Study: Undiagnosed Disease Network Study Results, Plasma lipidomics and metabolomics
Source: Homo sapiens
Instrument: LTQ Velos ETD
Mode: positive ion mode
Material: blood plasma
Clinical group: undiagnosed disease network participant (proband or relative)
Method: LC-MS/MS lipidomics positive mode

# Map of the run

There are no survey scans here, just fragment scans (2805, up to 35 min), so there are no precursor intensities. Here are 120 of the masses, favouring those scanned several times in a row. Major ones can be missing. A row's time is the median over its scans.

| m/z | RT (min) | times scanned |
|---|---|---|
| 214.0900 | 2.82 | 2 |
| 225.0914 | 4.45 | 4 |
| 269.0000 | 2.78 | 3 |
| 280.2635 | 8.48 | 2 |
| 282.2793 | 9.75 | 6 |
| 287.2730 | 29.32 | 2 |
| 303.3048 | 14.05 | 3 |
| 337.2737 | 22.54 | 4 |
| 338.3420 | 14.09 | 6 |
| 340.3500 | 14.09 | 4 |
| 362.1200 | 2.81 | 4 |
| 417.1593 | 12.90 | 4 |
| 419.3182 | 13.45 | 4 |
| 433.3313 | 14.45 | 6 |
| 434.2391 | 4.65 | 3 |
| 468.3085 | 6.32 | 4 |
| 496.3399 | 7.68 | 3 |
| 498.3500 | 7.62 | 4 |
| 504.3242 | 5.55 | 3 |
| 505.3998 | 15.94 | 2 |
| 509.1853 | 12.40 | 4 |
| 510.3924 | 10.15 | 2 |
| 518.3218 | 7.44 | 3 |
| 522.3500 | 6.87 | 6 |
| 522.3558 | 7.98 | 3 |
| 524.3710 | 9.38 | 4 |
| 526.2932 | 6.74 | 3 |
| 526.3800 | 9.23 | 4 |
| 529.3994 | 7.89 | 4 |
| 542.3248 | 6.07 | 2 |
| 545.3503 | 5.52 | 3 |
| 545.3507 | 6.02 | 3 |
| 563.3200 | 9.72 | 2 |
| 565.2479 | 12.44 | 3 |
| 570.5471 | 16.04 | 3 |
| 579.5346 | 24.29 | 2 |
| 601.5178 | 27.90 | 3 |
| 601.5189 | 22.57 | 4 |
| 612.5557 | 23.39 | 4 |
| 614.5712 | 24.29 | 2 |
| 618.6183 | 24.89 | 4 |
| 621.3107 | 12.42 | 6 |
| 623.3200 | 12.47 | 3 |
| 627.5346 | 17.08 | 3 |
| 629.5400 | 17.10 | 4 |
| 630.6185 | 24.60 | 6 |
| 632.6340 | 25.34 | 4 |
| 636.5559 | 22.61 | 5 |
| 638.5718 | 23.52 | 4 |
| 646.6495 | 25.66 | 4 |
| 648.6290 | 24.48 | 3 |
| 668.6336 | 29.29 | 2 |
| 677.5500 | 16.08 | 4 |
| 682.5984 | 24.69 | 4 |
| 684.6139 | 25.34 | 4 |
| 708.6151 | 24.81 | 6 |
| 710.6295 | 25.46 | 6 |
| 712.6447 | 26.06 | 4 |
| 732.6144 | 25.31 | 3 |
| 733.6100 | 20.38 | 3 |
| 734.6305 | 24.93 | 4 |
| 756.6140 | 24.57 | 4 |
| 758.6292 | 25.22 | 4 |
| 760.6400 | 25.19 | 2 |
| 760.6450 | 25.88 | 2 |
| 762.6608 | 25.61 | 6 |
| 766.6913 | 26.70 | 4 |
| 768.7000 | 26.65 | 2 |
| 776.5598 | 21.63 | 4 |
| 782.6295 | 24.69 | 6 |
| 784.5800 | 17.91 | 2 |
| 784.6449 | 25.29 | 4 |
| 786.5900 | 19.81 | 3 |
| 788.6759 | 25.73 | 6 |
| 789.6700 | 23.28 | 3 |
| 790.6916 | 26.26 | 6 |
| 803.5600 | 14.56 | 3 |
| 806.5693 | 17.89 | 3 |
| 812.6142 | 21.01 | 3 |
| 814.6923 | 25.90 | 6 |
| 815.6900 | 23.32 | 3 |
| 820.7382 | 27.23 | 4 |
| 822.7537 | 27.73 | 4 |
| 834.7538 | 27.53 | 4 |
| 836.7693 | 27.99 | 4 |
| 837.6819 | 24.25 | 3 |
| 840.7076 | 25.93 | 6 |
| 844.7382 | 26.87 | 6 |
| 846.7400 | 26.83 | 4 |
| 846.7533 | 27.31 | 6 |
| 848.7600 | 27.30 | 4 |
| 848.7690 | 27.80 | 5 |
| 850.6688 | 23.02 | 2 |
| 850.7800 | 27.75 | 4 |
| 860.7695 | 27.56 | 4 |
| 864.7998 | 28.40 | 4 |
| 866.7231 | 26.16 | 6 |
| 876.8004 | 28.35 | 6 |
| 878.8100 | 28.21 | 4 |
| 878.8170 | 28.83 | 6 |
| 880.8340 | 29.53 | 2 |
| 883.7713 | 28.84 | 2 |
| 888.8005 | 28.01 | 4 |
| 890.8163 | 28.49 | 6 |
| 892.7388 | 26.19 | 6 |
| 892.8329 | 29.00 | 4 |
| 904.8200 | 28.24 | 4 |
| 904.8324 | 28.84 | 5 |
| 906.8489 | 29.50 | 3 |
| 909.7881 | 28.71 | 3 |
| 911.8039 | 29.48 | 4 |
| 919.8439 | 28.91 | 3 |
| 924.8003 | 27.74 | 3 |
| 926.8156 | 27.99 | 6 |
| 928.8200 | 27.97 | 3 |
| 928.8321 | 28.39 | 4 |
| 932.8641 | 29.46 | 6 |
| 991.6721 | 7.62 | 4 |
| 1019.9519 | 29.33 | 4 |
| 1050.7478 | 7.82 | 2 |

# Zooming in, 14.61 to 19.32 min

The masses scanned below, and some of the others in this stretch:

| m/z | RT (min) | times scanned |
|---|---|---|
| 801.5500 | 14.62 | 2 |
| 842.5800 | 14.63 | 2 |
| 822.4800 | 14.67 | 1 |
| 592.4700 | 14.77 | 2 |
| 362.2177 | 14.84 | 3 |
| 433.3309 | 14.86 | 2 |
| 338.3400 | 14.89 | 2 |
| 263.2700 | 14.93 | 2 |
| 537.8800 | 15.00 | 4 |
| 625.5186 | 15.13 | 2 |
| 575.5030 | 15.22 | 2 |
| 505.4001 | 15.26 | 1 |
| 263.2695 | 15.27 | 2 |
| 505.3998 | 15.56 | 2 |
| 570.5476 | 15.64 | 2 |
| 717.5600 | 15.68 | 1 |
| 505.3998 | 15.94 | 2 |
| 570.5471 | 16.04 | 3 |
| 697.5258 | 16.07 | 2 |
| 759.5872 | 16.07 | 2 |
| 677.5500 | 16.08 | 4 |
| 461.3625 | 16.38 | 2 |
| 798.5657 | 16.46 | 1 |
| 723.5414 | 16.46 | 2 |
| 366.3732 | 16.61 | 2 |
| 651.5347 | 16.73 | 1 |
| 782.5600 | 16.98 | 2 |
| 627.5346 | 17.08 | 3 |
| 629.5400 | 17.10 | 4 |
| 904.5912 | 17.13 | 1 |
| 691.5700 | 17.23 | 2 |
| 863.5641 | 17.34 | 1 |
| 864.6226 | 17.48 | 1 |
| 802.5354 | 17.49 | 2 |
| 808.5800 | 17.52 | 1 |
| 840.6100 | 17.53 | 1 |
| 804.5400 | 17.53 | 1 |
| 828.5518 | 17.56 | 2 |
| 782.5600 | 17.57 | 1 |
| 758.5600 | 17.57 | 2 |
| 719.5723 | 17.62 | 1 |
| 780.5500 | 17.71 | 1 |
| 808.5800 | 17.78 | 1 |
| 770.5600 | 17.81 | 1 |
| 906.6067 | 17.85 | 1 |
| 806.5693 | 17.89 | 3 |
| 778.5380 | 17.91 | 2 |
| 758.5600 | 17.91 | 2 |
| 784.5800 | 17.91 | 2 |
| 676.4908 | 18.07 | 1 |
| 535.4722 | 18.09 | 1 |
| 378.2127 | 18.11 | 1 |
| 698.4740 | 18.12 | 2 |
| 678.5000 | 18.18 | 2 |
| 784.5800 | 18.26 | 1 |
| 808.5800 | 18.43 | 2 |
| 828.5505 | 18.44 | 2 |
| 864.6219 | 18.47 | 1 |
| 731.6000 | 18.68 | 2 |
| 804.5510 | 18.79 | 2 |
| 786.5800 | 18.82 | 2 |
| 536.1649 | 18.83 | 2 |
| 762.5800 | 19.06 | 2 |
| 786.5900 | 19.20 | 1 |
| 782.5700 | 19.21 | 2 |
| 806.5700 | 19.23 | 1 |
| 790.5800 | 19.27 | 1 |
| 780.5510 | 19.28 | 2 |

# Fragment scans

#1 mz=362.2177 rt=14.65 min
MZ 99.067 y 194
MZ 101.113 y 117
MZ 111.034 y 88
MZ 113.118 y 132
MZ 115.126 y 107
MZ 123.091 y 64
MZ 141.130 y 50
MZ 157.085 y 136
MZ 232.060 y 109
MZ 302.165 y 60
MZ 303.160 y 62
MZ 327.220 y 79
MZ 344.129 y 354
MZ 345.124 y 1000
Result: The ion is C17H32NO7+. A better scan would help confirm this.

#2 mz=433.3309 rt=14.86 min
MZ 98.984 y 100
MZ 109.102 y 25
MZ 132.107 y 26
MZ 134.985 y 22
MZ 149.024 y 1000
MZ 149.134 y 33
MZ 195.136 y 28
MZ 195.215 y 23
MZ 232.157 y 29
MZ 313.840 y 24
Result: Likely formula C27H44O4 ([M+H]+, ion C27H45O4+). Class: Benzene and substituted derivatives. A better scan would help confirm this.
Annotated peaks:
149.024: C8H5O3+

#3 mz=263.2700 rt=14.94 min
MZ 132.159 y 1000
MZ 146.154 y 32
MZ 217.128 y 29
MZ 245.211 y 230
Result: Best ion formula, uncertain: C14H35N2O2+. A better scan would help confirm this. Some main peaks are unassigned, so the spectrum may be mixed.

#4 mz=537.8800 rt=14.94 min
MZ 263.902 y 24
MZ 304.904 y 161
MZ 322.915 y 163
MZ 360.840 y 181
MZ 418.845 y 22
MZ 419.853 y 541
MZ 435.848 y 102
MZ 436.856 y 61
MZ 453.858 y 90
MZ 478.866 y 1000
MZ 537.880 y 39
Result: Reads as inorganic or metal-containing ion.

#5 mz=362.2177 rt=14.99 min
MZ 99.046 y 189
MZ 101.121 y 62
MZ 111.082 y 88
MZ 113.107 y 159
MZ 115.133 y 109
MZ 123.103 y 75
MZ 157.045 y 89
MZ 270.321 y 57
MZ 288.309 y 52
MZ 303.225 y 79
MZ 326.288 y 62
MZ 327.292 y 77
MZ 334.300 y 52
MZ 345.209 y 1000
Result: The ion is C17H32NO7+. A better scan would help confirm this.

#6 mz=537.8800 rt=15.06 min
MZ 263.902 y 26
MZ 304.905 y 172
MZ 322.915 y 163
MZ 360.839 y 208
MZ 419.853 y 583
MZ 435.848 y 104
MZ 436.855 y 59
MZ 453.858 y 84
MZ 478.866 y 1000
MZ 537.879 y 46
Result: Reads as inorganic or metal-containing ion.

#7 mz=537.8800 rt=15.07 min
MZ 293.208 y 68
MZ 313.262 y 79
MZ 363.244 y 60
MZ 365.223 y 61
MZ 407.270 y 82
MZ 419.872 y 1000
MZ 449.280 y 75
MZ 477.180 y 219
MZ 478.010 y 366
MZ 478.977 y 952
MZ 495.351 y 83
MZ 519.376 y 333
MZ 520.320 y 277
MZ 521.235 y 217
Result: Reads as inorganic or metal-containing ion. A better scan would help confirm this.

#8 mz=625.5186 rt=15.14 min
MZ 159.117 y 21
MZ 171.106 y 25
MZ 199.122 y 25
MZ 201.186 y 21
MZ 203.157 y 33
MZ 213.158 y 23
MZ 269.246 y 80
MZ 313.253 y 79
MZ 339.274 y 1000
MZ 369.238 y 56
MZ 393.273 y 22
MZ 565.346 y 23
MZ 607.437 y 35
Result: The ion is C41H69O4+. A better scan would help confirm this. Some main peaks are unassigned, so the spectrum may be mixed.

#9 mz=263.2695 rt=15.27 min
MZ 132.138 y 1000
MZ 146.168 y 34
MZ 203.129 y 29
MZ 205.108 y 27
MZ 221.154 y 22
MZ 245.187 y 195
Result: Best ion formula, uncertain: C14H35N2O2+. A better scan would help confirm this.
Annotated peaks:
132.138: C7H18NO+ loss of C7H17NO

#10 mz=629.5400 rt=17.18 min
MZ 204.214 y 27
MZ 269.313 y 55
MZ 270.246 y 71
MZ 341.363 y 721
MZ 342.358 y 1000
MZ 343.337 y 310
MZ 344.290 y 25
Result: Best ion formula, uncertain: C41H71O4+. The selected precursor is its M+2 isotope peak.

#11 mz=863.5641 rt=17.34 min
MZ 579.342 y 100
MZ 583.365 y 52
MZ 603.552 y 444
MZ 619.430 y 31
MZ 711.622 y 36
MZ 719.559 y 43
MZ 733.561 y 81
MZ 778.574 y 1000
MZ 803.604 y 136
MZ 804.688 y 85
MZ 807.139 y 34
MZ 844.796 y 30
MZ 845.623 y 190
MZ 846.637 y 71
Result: Best ion formula, uncertain: C50H80NaO10+.
Annotated peaks:
603.552: C43H71O+
583.365: C35H51O7+

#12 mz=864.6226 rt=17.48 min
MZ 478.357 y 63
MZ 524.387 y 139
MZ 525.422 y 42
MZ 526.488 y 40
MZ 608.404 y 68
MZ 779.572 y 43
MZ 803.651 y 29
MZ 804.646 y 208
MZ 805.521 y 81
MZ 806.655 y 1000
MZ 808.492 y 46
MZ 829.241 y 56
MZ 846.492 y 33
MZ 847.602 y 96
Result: Best ion formula, uncertain: C46H90NO11S+. A better scan would help confirm this.

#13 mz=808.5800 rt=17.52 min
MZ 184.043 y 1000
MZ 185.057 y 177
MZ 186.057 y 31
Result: Best ion formula, uncertain: C46H81NO8P+. The selected precursor is its M+2 isotope peak.

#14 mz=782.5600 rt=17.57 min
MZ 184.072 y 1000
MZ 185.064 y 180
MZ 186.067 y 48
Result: Best ion formula, uncertain: C44H79NO8P+. The selected precursor is its M+2 isotope peak.

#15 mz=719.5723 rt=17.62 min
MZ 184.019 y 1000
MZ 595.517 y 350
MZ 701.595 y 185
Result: Best ion formula, uncertain: C39H80N2O7P+. A better scan would help confirm this.

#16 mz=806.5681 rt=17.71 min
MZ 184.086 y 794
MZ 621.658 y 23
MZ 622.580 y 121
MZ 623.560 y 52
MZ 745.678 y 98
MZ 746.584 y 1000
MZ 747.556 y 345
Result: Likely formula C46H80NO8P ([M+H]+, ion C46H81NO8P+). Class: Glycerophospholipids. A better scan would help confirm this.
Annotated peaks:
747.556: C44H78NO6P+•
623.560: C39H75O5+ loss of C7H6NO3P

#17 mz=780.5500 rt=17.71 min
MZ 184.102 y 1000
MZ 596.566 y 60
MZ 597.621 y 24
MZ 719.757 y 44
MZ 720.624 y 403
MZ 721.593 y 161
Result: Best ion formula, uncertain: C44H79NO8P+. A better scan would help confirm this.

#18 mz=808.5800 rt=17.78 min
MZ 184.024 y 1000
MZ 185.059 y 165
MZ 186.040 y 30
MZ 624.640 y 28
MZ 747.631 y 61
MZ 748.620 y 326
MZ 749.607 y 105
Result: Best ion formula, uncertain: C46H83NO8P+.
Annotated peaks:
184.024: C7H6NO5+

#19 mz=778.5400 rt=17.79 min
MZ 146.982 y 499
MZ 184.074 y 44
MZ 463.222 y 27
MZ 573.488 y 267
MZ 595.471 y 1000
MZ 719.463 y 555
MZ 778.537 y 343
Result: Best ion formula, uncertain: C42H78NNaO8P+. Class: Glycerophospholipids.
Annotated peaks:
778.537: C42H78NNaO8P+ precursor
719.463: C39H69NaO8P+ loss of C3H9N
146.982: C2H5NaO4P+

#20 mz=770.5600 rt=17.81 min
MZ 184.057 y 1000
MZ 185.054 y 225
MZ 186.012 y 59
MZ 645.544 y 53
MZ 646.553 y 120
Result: Best ion formula, uncertain: C43H79NO8P+. The selected precursor is its M+2 isotope peak.

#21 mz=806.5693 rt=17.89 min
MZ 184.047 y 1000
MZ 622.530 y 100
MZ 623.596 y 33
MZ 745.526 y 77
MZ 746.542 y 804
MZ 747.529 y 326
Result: Best ion formula, uncertain: C46H81NO8P+. A better scan would help confirm this.

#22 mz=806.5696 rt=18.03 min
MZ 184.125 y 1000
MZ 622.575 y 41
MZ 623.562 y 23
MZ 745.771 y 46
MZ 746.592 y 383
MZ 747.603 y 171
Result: Probably PC 38:6, C46H80NO8P, as [M+H]+.

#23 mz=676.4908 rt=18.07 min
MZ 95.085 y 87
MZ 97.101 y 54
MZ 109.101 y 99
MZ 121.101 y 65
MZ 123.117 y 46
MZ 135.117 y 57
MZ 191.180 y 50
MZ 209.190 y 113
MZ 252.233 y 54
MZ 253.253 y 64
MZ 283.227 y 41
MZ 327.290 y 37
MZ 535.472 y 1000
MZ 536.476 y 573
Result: PE 31:1, C36H70NO8P, [M+H]+; phosphatidylethanolamine by its class-specific fragments.
Annotated peaks:
535.472: C34H63O4+ loss of C2H8NO4P
283.227: C17H31O3+
253.253: C17H33O+
252.233: C16H30NO+
209.190: C14H25O+
191.180: C14H23+
135.117: C10H15+
123.117: C9H15+
121.101: C9H13+
109.101: C8H13+
97.101: C7H13+
95.085: C7H11+

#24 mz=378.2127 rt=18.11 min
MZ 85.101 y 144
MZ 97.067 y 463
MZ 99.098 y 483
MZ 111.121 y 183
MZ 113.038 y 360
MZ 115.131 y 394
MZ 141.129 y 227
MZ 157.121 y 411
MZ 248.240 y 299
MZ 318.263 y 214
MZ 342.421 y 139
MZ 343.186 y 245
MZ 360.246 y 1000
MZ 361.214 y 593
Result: By mass alone: 113.038 C9H5+, 85.101 C6H13+.

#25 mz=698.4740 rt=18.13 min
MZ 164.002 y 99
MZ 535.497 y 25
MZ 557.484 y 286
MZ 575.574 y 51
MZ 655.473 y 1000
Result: Elutes with scan 23, and together they fit one molecule, C36H70NO8P, as [M+H]+ there and [M+Na]+ here. So this ion is probably C36H70NNaO8P+.

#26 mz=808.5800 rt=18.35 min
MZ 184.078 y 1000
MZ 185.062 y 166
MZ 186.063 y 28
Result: Best ion formula, uncertain: C46H81NO8P+. The selected precursor is its M+2 isotope peak.

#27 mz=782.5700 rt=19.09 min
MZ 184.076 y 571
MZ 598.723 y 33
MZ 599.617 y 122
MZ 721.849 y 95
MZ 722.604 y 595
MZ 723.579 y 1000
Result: Best ion formula, uncertain: C44H81NO8P+.

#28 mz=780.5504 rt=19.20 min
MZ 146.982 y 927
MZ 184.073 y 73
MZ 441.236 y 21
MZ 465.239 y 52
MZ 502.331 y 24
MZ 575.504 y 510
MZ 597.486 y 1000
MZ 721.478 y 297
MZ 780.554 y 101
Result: Likely formula C42H80NO8P ([M+Na]+, ion C42H80NNaO8P+). Class: Glycerophospholipids.
Annotated peaks:
780.554: C42H80NNaO8P+ precursor
721.478: C39H71NaO8P+ loss of C3H9N
465.239: C23H39NaO6P+
146.982: C2H5NaO4P+

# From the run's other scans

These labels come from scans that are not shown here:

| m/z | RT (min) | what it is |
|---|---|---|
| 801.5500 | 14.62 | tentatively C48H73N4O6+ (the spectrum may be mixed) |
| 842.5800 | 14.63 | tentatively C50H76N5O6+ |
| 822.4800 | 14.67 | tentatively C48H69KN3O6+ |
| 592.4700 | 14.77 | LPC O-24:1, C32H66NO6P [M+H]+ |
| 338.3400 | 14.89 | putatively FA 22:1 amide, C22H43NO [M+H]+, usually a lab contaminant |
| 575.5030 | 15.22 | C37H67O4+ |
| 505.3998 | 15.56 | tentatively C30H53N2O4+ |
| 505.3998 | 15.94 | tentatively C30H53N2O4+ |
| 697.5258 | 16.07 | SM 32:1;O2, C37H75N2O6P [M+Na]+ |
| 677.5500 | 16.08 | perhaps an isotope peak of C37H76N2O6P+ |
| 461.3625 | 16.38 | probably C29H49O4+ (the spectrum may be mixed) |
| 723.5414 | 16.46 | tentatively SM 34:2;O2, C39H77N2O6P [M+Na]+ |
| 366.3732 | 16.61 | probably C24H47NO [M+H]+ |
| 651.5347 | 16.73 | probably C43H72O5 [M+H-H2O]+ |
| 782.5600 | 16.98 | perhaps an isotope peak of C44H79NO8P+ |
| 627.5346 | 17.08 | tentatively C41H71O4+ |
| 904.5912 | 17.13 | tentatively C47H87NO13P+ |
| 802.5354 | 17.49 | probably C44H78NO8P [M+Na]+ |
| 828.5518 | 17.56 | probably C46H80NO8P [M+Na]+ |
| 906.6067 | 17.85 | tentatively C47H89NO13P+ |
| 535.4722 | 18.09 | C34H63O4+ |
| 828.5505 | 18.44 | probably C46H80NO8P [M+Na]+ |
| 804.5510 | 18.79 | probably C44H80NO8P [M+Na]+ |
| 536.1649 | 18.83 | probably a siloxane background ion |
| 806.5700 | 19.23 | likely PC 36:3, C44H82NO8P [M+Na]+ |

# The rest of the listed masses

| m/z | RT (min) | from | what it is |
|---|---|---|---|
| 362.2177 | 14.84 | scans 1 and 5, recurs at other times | probably C17H32NO7+ (perhaps background, or a peak's tail) |
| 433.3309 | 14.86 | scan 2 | probably C27H44O4 [M+H]+ |
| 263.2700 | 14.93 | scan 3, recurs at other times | tentatively C14H35N2O2+ (the spectrum may be mixed) (perhaps background, or a peak's tail) |
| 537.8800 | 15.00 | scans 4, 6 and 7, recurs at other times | probably an inorganic or metal-containing ion (perhaps background, or a peak's tail) |
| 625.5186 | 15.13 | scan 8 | probably C41H69O4+ (the spectrum may be mixed) |
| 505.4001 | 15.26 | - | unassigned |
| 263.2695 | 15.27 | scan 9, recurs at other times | tentatively C14H35N2O2+ (perhaps background, or a peak's tail) |
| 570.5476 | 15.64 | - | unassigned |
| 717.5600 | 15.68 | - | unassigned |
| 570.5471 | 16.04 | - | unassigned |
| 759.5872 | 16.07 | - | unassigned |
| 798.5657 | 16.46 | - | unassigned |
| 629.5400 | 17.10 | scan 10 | perhaps an isotope peak of C41H71O4+ |
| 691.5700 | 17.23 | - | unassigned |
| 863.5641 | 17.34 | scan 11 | tentatively C50H80NaO10+ |
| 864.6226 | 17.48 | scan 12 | tentatively C46H90NO11S+ |
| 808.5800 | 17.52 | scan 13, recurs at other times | perhaps an isotope peak of C46H81NO8P+ (perhaps background, or a peak's tail) |
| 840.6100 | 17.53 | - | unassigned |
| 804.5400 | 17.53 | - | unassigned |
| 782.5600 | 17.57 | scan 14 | perhaps an isotope peak of C44H79NO8P+ |
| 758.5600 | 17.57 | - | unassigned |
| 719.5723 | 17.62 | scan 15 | tentatively C39H80N2O7P+ |
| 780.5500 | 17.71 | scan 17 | tentatively C44H79NO8P+ |
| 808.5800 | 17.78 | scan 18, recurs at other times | tentatively C46H83NO8P+ (perhaps background, or a peak's tail) |
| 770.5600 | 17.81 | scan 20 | perhaps an isotope peak of C43H79NO8P+ |
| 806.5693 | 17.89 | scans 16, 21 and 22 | likely PC 38:6, C46H80NO8P [M+H]+ |
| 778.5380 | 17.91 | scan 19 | tentatively C42H78NNaO8P+ |
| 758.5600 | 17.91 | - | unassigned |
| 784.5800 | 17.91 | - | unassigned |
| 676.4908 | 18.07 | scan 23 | PE 31:1, C36H70NO8P [M+H]+ |
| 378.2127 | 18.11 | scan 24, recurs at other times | unassigned (perhaps background, or a peak's tail) |
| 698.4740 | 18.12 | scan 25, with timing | probably [M+Na]+ of the molecule that gives 676.4908 (PE 31:1) |
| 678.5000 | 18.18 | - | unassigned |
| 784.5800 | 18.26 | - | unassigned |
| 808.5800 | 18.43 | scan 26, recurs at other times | perhaps an isotope peak of C46H81NO8P+ (perhaps background, or a peak's tail) |
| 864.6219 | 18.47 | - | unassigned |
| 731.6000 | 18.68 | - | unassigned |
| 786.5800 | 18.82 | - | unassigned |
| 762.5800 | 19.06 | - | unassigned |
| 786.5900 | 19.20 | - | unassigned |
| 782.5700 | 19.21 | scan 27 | tentatively C44H81NO8P+ |
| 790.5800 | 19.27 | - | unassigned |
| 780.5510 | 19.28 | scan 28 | probably C42H80NO8P [M+Na]+ |

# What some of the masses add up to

- At 18.07 min, 2 masses probably come from one molecule, PE 31:1 (C36H70NO8P): 676.4908 [M+H]+ and 698.4740 [M+Na]+.